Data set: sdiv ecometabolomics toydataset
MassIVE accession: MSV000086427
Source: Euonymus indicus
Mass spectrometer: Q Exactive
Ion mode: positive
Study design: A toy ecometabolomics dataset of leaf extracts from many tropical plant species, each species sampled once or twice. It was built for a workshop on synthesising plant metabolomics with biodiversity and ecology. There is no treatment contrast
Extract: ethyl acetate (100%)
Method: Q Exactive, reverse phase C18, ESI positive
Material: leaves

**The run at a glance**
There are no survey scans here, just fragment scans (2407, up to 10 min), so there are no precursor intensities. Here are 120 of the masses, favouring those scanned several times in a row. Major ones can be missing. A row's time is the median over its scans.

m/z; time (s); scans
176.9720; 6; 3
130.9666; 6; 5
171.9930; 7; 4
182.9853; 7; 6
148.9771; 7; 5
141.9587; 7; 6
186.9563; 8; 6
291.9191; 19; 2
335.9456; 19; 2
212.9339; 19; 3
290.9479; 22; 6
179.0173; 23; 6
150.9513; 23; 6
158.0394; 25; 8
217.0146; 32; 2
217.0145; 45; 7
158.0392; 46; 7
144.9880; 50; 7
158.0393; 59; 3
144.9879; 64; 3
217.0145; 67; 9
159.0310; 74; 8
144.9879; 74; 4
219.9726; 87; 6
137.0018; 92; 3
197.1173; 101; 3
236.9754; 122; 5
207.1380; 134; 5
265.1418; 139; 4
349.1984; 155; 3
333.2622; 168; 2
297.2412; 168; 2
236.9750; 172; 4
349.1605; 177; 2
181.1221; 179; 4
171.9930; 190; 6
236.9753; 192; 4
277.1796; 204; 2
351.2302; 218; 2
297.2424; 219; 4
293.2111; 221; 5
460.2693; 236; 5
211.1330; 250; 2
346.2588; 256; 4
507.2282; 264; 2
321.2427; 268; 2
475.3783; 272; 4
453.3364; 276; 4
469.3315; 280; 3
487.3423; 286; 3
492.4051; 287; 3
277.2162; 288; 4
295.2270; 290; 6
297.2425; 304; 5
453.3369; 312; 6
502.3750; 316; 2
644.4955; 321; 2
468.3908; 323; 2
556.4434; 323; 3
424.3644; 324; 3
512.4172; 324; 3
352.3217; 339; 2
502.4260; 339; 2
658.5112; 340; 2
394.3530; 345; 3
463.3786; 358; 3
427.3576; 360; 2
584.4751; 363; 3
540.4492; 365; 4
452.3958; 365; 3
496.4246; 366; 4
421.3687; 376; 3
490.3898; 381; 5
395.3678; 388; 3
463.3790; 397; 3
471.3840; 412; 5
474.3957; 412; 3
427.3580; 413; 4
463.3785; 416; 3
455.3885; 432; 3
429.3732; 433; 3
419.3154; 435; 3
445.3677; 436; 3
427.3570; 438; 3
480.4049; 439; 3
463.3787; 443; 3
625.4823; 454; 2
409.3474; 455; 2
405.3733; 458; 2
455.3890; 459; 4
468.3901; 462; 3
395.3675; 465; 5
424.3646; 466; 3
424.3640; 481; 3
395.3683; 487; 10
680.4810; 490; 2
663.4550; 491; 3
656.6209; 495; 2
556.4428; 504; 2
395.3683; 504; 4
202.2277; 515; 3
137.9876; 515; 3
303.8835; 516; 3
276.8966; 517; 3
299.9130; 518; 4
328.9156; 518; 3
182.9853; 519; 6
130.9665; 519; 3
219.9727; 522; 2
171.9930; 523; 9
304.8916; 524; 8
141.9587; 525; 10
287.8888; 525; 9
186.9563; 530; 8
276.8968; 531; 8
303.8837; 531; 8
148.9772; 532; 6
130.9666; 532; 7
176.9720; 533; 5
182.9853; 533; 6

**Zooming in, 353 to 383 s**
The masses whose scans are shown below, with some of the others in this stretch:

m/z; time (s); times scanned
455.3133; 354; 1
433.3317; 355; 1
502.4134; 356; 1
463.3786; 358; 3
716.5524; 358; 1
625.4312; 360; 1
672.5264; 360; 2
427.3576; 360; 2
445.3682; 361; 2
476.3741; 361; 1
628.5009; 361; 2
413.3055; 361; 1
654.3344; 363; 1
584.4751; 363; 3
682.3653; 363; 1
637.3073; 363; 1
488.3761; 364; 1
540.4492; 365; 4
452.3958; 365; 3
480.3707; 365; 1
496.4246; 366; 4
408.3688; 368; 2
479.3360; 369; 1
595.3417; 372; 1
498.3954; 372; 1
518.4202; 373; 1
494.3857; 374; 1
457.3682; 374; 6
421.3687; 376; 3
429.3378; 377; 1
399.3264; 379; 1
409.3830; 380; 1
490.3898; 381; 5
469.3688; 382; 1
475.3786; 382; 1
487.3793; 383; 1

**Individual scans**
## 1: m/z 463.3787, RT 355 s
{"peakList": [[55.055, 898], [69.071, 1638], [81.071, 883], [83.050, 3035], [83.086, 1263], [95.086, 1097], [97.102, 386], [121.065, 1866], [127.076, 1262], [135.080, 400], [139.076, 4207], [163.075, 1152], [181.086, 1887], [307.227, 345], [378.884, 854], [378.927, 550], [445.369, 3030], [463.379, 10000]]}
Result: Ion formula C29H51O4+; adduct and structure open.
Fragment ions: 55.055 C4H7+; 69.071 C5H9+; 81.071 C6H9+; 83.050 C5H7O+; 83.086 C6H11+; 95.086 C7H11+; 97.102 C7H13+; 121.065 C8H9O+; 127.076 C7H11O2+; 135.080 C9H11O+; 139.076 C8H11O2+; 163.075 C10H11O2+; 181.086 C10H13O3+; 307.227 C19H31O3+ (loss of C10H20O); 445.369 C29H49O3+ (loss of H2O); 463.379 C29H51O4+ (precursor)

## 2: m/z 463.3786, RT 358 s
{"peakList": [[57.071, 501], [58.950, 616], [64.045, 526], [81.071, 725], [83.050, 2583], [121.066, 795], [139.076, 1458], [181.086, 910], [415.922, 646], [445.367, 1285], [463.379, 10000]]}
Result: Tentative composition C29H51O4+.
Fragment ions: 81.071 C6H9+; 83.050 C5H7O+; 121.066 C8H9O+; 139.076 C8H11O2+; 181.086 C10H13O3+; 445.367 C29H49O3+ (loss of H2O); 463.379 C29H51O4+ (precursor)
Ranked candidates for C29H50O4 [M+H]+: Alpha-Tocospiro A, CC(=O)C1(O)C(C)=C(C)C(=O)C12CCC(C)(CCCC(C)CCCC(C)CCCC(C)C)O2: 39%; CC1=C2CCC(C)(CCCC(C)CCCC(C)CCCC(C)C)OC23OC3(C)C(C)(O)C1=O: 4%; (3beta,22R,23R,24S)-3,22,23-Trihydroxystigmastan-6-one, CCC(C(C)C)C(O)C(O)C(C)C1CCC2C3CC(=O)C4CC(O)CCC4(C)C3CCC12C: 4%; none of these: 53%

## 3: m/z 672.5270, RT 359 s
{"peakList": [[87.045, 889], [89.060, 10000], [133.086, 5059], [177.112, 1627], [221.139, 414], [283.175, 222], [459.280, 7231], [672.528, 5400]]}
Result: C34H74NO11+; most likely C34H70O11 as [M+NH4]+. No structure assigned. Likely class: Organooxygen compounds.
Fragment ions: 87.045 C4H7O2+; 89.060 C4H9O2+; 133.086 C6H13O3+; 177.112 C8H17O4+; 221.139 C10H21O5+; 459.280 C20H43O11+; 672.528 C34H74NO11+ (precursor)
Ranked candidates for C34H70O11 [M+NH4]+: CCCCCCCCCCCCCCOCCOCCOCCOCCOCCOCCOCCOCCOCCOCCO: 28%; CCCCCCCCCCCCC(C)OCCOCCOCCOCCOCCOCCOCCOCCOCCOCCO (in silico): 5%; none of these: 67%

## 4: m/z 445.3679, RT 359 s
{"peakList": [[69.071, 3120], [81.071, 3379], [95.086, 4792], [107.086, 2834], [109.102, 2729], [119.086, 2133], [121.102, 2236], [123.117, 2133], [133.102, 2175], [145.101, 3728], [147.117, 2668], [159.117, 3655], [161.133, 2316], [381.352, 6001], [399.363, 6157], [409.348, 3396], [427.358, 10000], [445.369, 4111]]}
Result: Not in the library, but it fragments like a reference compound (CC(C)CCCC(C)C1CCC2C3CC4OC45CC(O)CCC5(C)C3CCC12C) offset by +42.0106 = +C2H2O. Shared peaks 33, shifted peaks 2. That gives C29H48O3 ([M+H]+). Treat the relationship as a lead only.
Fragment ions: 69.071 C5H9+; 81.071 C6H9+; 95.086 C7H11+; 107.086 C8H11+; 109.102 C8H13+; 119.086 C9H11+; 121.102 C9H13+; 123.117 C9H15+; 133.102 C10H13+; 145.101 C11H13+; 147.117 C11H15+; 159.117 C12H15+; 161.133 C12H17+; 409.348 C29H45O+ (loss of 2 H2O); 427.358 C29H47O2+ (loss of H2O); 445.369 C29H49O3+ (precursor)

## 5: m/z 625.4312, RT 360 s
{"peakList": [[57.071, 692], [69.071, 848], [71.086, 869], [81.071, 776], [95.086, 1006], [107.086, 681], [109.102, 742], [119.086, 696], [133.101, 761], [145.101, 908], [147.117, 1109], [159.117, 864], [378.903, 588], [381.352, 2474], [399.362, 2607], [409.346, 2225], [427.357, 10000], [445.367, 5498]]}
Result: C35H61O9+; most likely C35H60O9 as [M+H]+. No structure assigned.
Fragment ions: 57.071 C4H9+; 69.071 C5H9+; 71.086 C5H11+; 81.071 C6H9+; 95.086 C7H11+; 107.086 C8H11+; 109.102 C8H13+; 119.086 C9H11+; 133.101 C10H13+; 145.101 C11H13+; 147.117 C11H15+; 159.117 C12H15+; 381.352 C28H45+; 399.362 C28H47O+; 427.357 C29H47O2+ (loss of C6H14O7); 445.367 C29H49O3+ (loss of C6H12O6)

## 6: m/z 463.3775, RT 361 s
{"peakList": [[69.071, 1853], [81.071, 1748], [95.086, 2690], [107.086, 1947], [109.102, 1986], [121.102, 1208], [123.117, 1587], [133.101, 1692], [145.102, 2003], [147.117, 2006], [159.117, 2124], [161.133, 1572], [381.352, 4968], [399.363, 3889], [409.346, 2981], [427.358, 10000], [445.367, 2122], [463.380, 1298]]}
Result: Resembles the [M+H]+ spectrum of cholestan-6-oxo-3,5-diol (LMST01010126) (CC(C)CCCC(C)C1CCC2C3CC(=O)C4(O)CC(O)CCC4(C)C3CCC12C, m/z 419.3520); the precursor differs by +C2H4O. 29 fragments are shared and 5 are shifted. Likely C29H50O4, observed as [M+H]+. The link is tentative.
Fragment ions: 69.071 C5H9+; 81.071 C6H9+; 95.086 C7H11+; 107.086 C8H11+; 109.102 C8H13+; 121.102 C9H13+; 123.117 C9H15+; 133.101 C10H13+; 145.102 C11H13+; 147.117 C11H15+; 159.117 C12H15+; 161.133 C12H17+; 399.363 C28H47O+ (loss of CH2O2 + H2O); 427.358 C29H47O2+ (loss of 2 H2O); 463.380 C29H51O4+ (precursor)

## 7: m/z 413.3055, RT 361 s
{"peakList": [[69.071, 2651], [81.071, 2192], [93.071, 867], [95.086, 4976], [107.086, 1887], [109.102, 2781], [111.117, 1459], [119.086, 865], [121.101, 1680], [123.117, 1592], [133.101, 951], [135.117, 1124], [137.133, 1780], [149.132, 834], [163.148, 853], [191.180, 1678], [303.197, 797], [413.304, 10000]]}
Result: By mass alone: 137.133 C10H17+, 135.117 C10H15+, 133.101 C10H13+, 123.117 C9H15+, 121.101 C9H13+, 119.086 C9H11+, 111.117 C8H15+, 109.102 C8H13+, 107.086 C8H11+, 95.086 C7H11+, 93.071 C7H9+, 81.071 C6H9+.

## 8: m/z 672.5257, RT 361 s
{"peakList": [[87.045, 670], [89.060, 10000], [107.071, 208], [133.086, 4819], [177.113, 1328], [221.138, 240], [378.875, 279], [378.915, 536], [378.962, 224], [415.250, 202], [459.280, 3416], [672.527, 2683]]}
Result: C34H74NO11+; most likely C34H70O11 as [M+NH4]+. No structure assigned.
Fragment ions: 87.045 C4H7O2+; 89.060 C4H9O2+; 133.086 C6H13O3+; 177.113 C8H17O4+; 672.527 C34H74NO11+ (precursor)
Ranked candidates for C34H70O11 [M+NH4]+: CCCCCCCCCCCCCCOCCOCCOCCOCCOCCOCCOCCOCCOCCOCCO: 28%; CCCCCCCCCCCCC(C)OCCOCCOCCOCCOCCOCCOCCOCCOCCOCCO (in silico): 5%; none of these: 67%

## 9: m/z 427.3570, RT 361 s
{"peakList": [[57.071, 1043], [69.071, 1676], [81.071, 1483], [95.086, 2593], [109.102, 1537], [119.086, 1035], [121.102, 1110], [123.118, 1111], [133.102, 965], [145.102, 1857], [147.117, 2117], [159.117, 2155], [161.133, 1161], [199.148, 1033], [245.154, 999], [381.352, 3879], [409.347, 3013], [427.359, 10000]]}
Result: Elutes with scan 4, and together they fit one molecule, C29H48O3, as [M+H]+ there and [M+H-H2O]+ here. So this ion is probably C29H47O2+.
Fragment ions: 57.071 C4H9+; 69.071 C5H9+; 81.071 C6H9+; 95.086 C7H11+; 109.102 C8H13+; 119.086 C9H11+; 121.102 C9H13+; 123.118 C9H15+; 133.102 C10H13+; 145.102 C11H13+; 147.117 C11H15+; 159.117 C12H15+; 161.133 C12H17+; 199.148 C15H19+; 245.154 C16H21O2+ (loss of C13H26); 381.352 C28H45+ (loss of CH2O2); 409.347 C29H45O+ (loss of H2O); 427.359 C29H47O2+ (precursor)

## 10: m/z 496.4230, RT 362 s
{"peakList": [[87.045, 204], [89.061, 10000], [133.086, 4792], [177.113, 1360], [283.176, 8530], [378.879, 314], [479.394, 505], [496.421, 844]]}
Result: C26H58NO7+; most likely C26H54O7 as [M+NH4]+. No structure assigned.
Fragment ions: 283.176 C12H27O7+; 479.394 C26H55O7+ (loss of NH3); 496.421 C26H58NO7+ (precursor)

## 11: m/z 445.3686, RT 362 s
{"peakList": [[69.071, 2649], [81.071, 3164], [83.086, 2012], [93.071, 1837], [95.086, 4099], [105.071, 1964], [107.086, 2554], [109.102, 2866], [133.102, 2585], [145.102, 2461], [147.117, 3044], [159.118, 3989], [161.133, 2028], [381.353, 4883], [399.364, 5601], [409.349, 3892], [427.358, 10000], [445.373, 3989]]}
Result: Comes out with scan 6, and the two masses fit one molecule, C29H50O4, as [M+H]+ there and [M+H-H2O]+ here. That would make the ion C29H49O3+.
Fragment ions: 69.071 C5H9+; 81.071 C6H9+; 83.086 C6H11+; 93.071 C7H9+; 95.086 C7H11+; 105.071 C8H9+; 107.086 C8H11+; 109.102 C8H13+; 133.102 C10H13+; 145.102 C11H13+; 147.117 C11H15+; 159.118 C12H15+; 161.133 C12H17+; 409.349 C29H45O+ (loss of 2 H2O); 427.358 C29H47O2+ (loss of H2O); 445.373 C29H49O3+ (precursor)

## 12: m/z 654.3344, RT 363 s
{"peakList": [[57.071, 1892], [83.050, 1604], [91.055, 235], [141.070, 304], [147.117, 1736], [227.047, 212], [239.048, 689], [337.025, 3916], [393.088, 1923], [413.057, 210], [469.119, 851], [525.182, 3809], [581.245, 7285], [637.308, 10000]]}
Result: [M+NH4]+ of C33H50O8P2; best candidate, uncertain: CC(C)(C)c1ccc(OP2(=O)OCC3(CO2)COP(=O)(Oc2ccc(C(C)(C)C)cc2C(C)(C)C)OC3)c(C(C)(C)C)c1.
Fragment ions: 83.050 C5H7O+; 147.117 C11H15+; 239.048 C11H12O4P+; 337.025 C11H15O8P2+; 393.088 C15H23O8P2+; 469.119 C21H27O8P2+ (loss of C12H27N); 525.182 C25H35O8P2+ (loss of C8H19N); 581.245 C29H43O8P2+ (loss of C4H11N); 637.308 C33H51O8P2+ (loss of NH3)
Ranked candidates for C33H50O8P2 [M+NH4]+: CC(C)(C)c1ccc(OP2(=O)OCC3(CO2)COP(=O)(Oc2ccc(C(C)(C)C)cc2C(C)(C)C)OC3)c(C(C)(C)C)c1: 66%; none of these: 34%

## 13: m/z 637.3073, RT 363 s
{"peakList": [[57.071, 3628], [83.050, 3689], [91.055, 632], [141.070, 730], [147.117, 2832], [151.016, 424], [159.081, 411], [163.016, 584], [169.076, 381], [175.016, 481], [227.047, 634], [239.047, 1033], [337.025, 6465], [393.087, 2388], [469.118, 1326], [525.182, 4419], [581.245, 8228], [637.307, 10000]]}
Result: Appears at about the same time as scan 12, and together they fit one molecule, C33H50O8P2, as [M+NH4]+ there and [M+H]+ here. So this ion is probably C33H51O8P2+.
Fragment ions: 57.071 C4H9+; 83.050 C5H7O+; 91.055 C7H7+; 141.070 C11H9+; 147.117 C11H15+; 151.016 C4H8O4P+; 159.081 C11H11O+; 163.016 C5H8O4P+; 175.016 C6H8O4P+; 227.047 C10H12O4P+; 239.047 C11H12O4P+; 337.025 C11H15O8P2+; 393.087 C15H23O8P2+; 469.118 C21H27O8P2+ (loss of C12H24); 525.182 C25H35O8P2+ (loss of C8H16); 581.245 C29H43O8P2+ (loss of C4H8); 637.307 C33H51O8P2+ (precursor)
Ranked candidates for C33H50O8P2 [M+H]+: CC(C)(C)c1ccc(OP2(=O)OCC3(CO2)COP(=O)(Oc2ccc(C(C)(C)C)cc2C(C)(C)C)OC3)c(C(C)(C)C)c1: 49%; none of these: 51%

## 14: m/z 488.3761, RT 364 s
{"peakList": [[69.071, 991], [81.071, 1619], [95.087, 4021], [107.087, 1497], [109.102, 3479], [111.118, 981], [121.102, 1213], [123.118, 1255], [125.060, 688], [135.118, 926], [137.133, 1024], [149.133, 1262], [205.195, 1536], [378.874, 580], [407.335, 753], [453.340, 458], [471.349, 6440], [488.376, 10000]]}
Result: By mass alone: 149.133 C11H17+, 137.133 C10H17+, 135.118 C10H15+, 125.060 C7H9O2+, 123.118 C9H15+, 121.102 C9H13+, 111.118 C8H15+, 109.102 C8H13+.

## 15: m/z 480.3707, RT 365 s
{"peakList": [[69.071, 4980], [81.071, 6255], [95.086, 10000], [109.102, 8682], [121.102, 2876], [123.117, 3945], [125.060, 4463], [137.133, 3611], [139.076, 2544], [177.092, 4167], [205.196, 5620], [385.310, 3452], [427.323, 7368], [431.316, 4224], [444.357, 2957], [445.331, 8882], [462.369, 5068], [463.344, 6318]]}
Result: By mass alone: 139.076 C8H11O2+, 137.133 C10H17+, 125.060 C7H9O2+, 123.117 C9H15+, 121.102 C9H13+, 109.102 C8H13+, 81.071 C6H9+.

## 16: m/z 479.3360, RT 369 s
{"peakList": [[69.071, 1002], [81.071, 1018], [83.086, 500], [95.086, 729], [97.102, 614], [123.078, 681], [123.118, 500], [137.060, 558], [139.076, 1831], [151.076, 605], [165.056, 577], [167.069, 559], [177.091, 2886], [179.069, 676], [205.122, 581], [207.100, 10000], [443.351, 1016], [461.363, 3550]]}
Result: Tentative composition C26H48NaO6+. This scan alone may not settle the call.
Fragment ions: 69.071 C5H9+; 81.071 C6H9+; 83.086 C6H11+; 95.086 C7H11+; 97.102 C7H13+; 123.078 C6H12NaO+; 123.118 C9H15+; 137.060 C8H9O2+; 139.076 C8H11O2+; 151.076 C9H11O2+; 165.056 C9H9O3+; 167.069 C7H12NaO3+; 177.091 C11H13O2+; 205.122 C11H18NaO2+; 207.100 C10H16NaO3+

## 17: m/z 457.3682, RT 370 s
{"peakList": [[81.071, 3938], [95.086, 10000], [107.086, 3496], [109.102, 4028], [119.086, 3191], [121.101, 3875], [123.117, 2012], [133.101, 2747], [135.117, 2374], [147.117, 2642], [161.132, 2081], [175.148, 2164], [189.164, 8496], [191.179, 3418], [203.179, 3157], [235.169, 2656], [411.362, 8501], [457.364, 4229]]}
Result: Ion formula C30H49O3+; adduct and structure open. Likely class: Prenol lipids.
Fragment ions: 81.071 C6H9+; 95.086 C7H11+; 107.086 C8H11+; 109.102 C8H13+; 119.086 C9H11+; 121.101 C9H13+; 123.117 C9H15+; 133.101 C10H13+; 135.117 C10H15+; 147.117 C11H15+; 161.132 C12H17+; 175.148 C13H19+; 189.164 C14H21+; 191.179 C14H23+; 203.179 C15H23+; 235.169 C15H23O2+; 411.362 C29H47O+ (loss of CH2O2); 457.364 C30H49O3+ (precursor)

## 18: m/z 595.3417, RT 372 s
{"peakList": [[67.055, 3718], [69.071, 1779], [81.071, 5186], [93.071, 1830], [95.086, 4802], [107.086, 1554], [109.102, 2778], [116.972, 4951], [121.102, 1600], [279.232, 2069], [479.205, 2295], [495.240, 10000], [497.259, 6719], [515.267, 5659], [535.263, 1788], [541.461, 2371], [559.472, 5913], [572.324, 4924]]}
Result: By mass alone: 121.102 C9H13+, 109.102 C8H13+, 107.086 C8H11+, 95.086 C7H11+, 93.071 C7H9+, 81.071 C6H9+, 69.071 C5H9+.

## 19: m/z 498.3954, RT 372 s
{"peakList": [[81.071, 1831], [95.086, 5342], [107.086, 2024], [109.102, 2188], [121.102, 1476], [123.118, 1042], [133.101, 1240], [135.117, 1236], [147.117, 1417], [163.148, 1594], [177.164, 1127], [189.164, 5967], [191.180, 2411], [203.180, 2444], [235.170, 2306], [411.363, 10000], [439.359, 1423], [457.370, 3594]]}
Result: Tentative composition C32H52NO3+.
Fragment ions: 81.071 C6H9+; 95.086 C7H11+; 107.086 C8H11+; 109.102 C8H13+; 121.102 C9H13+; 123.118 C9H15+; 133.101 C10H13+; 135.117 C10H15+; 147.117 C11H15+; 163.148 C12H19+; 177.164 C13H21+; 189.164 C14H21+; 191.180 C14H23+; 203.180 C15H23+; 235.170 C15H23O2+; 411.363 C29H47O+ (loss of C3H5NO2); 439.359 C30H47O2+ (loss of C2H5NO); 457.370 C30H49O3+ (loss of C2H3N)

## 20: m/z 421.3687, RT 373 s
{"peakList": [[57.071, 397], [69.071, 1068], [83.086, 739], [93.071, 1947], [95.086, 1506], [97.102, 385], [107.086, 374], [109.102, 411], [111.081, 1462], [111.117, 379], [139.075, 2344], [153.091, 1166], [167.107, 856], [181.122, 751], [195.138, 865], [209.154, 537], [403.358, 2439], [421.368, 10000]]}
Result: Ion formula C27H49O3+; adduct and structure open.
Fragment ions: 57.071 C4H9+; 69.071 C5H9+; 83.086 C6H11+; 93.071 C7H9+; 95.086 C7H11+; 97.102 C7H13+; 107.086 C8H11+; 109.102 C8H13+; 111.081 C7H11O+; 111.117 C8H15+; 139.075 C8H11O2+; 153.091 C9H13O2+; 167.107 C10H15O2+; 181.122 C11H17O2+; 195.138 C12H19O2+; 209.154 C13H21O2+; 403.358 C27H47O2+ (loss of H2O); 421.368 C27H49O3+ (precursor)

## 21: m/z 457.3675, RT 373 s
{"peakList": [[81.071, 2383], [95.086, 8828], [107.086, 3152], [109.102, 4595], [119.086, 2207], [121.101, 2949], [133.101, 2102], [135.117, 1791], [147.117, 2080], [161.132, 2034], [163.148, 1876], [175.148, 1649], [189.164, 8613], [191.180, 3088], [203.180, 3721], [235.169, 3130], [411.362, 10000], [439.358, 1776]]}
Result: Ion formula C30H49O3+; adduct and structure open.
Fragment ions: 81.071 C6H9+; 95.086 C7H11+; 107.086 C8H11+; 109.102 C8H13+; 119.086 C9H11+; 121.101 C9H13+; 133.101 C10H13+; 135.117 C10H15+; 147.117 C11H15+; 161.132 C12H17+; 163.148 C12H19+; 175.148 C13H19+; 189.164 C14H21+; 191.180 C14H23+; 203.180 C15H23+; 235.169 C15H23O2+; 411.362 C29H47O+ (loss of CH2O2); 439.358 C30H47O2+ (loss of H2O)

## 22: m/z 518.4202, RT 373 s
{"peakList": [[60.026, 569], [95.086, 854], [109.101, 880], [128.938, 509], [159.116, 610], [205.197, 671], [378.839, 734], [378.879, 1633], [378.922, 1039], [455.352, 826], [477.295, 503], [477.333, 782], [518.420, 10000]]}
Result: Tentative composition C32H56NO4+. This scan alone may not settle the call.

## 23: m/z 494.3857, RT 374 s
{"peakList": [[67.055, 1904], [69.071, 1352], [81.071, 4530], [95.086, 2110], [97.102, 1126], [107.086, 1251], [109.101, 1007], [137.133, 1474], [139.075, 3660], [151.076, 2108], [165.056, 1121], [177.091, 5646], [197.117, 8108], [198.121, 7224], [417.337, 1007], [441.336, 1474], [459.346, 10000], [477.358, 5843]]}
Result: Tentative composition C29H52NO5+.
Fragment ions: 67.055 C5H7+; 69.071 C5H9+; 81.071 C6H9+; 95.086 C7H11+; 97.102 C7H13+; 107.086 C8H11+; 109.101 C8H13+; 137.133 C10H17+; 139.075 C8H11O2+; 151.076 C9H11O2+; 177.091 C11H13O2+; 197.117 C11H17O3+; 417.337 C27H45O3+ (loss of C2H7NO2); 441.336 C29H45O3+ (loss of 2 H2O + NH3); 477.358 C29H49O5+ (loss of NH3)

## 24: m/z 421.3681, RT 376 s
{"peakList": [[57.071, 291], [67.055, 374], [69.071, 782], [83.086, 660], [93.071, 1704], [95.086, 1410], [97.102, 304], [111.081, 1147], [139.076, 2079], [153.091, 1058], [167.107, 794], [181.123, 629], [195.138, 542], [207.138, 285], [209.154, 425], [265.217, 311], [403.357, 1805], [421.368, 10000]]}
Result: Ion formula C27H49O3+; adduct and structure open.
Fragment ions: 57.071 C4H9+; 67.055 C5H7+; 69.071 C5H9+; 83.086 C6H11+; 93.071 C7H9+; 95.086 C7H11+; 97.102 C7H13+; 111.081 C7H11O+; 139.076 C8H11O2+; 153.091 C9H13O2+; 167.107 C10H15O2+; 181.123 C11H17O2+; 195.138 C12H19O2+; 207.138 C13H19O2+; 209.154 C13H21O2+; 265.217 C17H29O2+ (loss of C10H20O); 403.357 C27H47O2+ (loss of H2O); 421.368 C27H49O3+ (precursor)

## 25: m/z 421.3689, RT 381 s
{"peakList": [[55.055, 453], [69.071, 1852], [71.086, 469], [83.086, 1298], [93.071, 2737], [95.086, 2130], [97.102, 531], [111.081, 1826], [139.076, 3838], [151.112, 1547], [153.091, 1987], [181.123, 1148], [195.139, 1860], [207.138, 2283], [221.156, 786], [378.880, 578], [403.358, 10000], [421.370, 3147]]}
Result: Ion formula C27H49O3+; adduct and structure open.
Fragment ions: 55.055 C4H7+; 69.071 C5H9+; 71.086 C5H11+; 83.086 C6H11+; 93.071 C7H9+; 95.086 C7H11+; 97.102 C7H13+; 111.081 C7H11O+; 139.076 C8H11O2+; 151.112 C10H15O+; 153.091 C9H13O2+; 181.123 C11H17O2+; 195.139 C12H19O2+; 207.138 C13H19O2+; 403.358 C27H47O2+ (loss of H2O); 421.370 C27H49O3+ (precursor)

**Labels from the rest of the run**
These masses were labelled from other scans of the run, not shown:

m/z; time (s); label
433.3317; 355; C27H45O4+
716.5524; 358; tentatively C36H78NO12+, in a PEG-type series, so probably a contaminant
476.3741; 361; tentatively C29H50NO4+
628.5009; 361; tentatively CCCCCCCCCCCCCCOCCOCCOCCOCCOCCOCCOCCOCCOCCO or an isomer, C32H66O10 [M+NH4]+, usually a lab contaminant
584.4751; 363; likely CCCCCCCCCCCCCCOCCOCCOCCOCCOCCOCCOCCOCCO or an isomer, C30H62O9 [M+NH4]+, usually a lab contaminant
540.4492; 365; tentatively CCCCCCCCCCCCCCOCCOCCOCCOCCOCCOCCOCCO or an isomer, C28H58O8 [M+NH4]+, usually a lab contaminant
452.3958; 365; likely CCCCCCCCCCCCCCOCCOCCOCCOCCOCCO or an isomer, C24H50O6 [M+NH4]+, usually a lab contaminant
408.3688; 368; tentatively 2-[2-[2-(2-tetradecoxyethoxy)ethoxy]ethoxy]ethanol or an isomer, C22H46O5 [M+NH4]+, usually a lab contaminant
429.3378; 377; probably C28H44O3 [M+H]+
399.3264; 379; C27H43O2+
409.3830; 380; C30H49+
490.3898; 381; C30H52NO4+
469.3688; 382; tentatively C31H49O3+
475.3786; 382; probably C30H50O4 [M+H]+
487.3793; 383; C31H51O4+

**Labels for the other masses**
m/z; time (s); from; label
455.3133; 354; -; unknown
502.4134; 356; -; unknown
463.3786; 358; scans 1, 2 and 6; probably C29H50O4 [M+H]+
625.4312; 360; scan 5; probably C35H60O9 [M+H]+
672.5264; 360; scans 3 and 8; probably C34H70O11 [M+NH4]+, in a PEG-type series, so probably a contaminant
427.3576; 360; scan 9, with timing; probably [M+H-2H2O]+ of the molecule that gives 463.3786 (C29H50O4)
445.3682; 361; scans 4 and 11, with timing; probably [M+H-H2O]+ of the molecule that gives 463.3786 (C29H50O4)
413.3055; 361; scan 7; unknown
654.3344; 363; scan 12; tentatively CC(C)(C)c1ccc(OP2(=O)OCC3(CO2)COP(=O)(Oc2ccc(C(C)(C)C)cc2C(C)(C)C)OC3)c(C(C)(C)C)c1, C33H50O8P2 [M+NH4]+, usually a lab contaminant
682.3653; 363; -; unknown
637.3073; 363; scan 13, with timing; probably [M+H]+ of the molecule that gives 654.3344 (C33H50O8P2), usually a lab contaminant
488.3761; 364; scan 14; unknown
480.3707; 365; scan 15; unknown
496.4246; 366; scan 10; probably C26H54O7 [M+NH4]+, in a PEG-type series, so probably a contaminant
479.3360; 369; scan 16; tentatively C26H48NaO6+
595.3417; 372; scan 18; unknown
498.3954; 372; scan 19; tentatively C32H52NO3+
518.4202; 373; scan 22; tentatively C32H56NO4+
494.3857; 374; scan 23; tentatively C29H52NO5+
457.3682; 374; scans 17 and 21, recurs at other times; C30H49O3+ (perhaps background, or a peak's tail)
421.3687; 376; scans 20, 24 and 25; C27H49O3+

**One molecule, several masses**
- At 358 s, 3 masses probably come from one molecule, C29H50O4: 463.3786 [M+H]+, 445.3682 [M+H-H2O]+ and 427.3576 [M+H-2H2O]+.
- At 363 s, 2 masses probably come from one molecule, tentatively CC(C)(C)c1ccc(OP2(=O)OCC3(CO2)COP(=O)(Oc2ccc(C(C)(C)C)cc2C(C)(C)C)OC3)c(C(C)(C)C)c1 (C33H50O8P2), usually a lab contaminant: 654.3344 [M+NH4]+ and 637.3073 [M+H]+.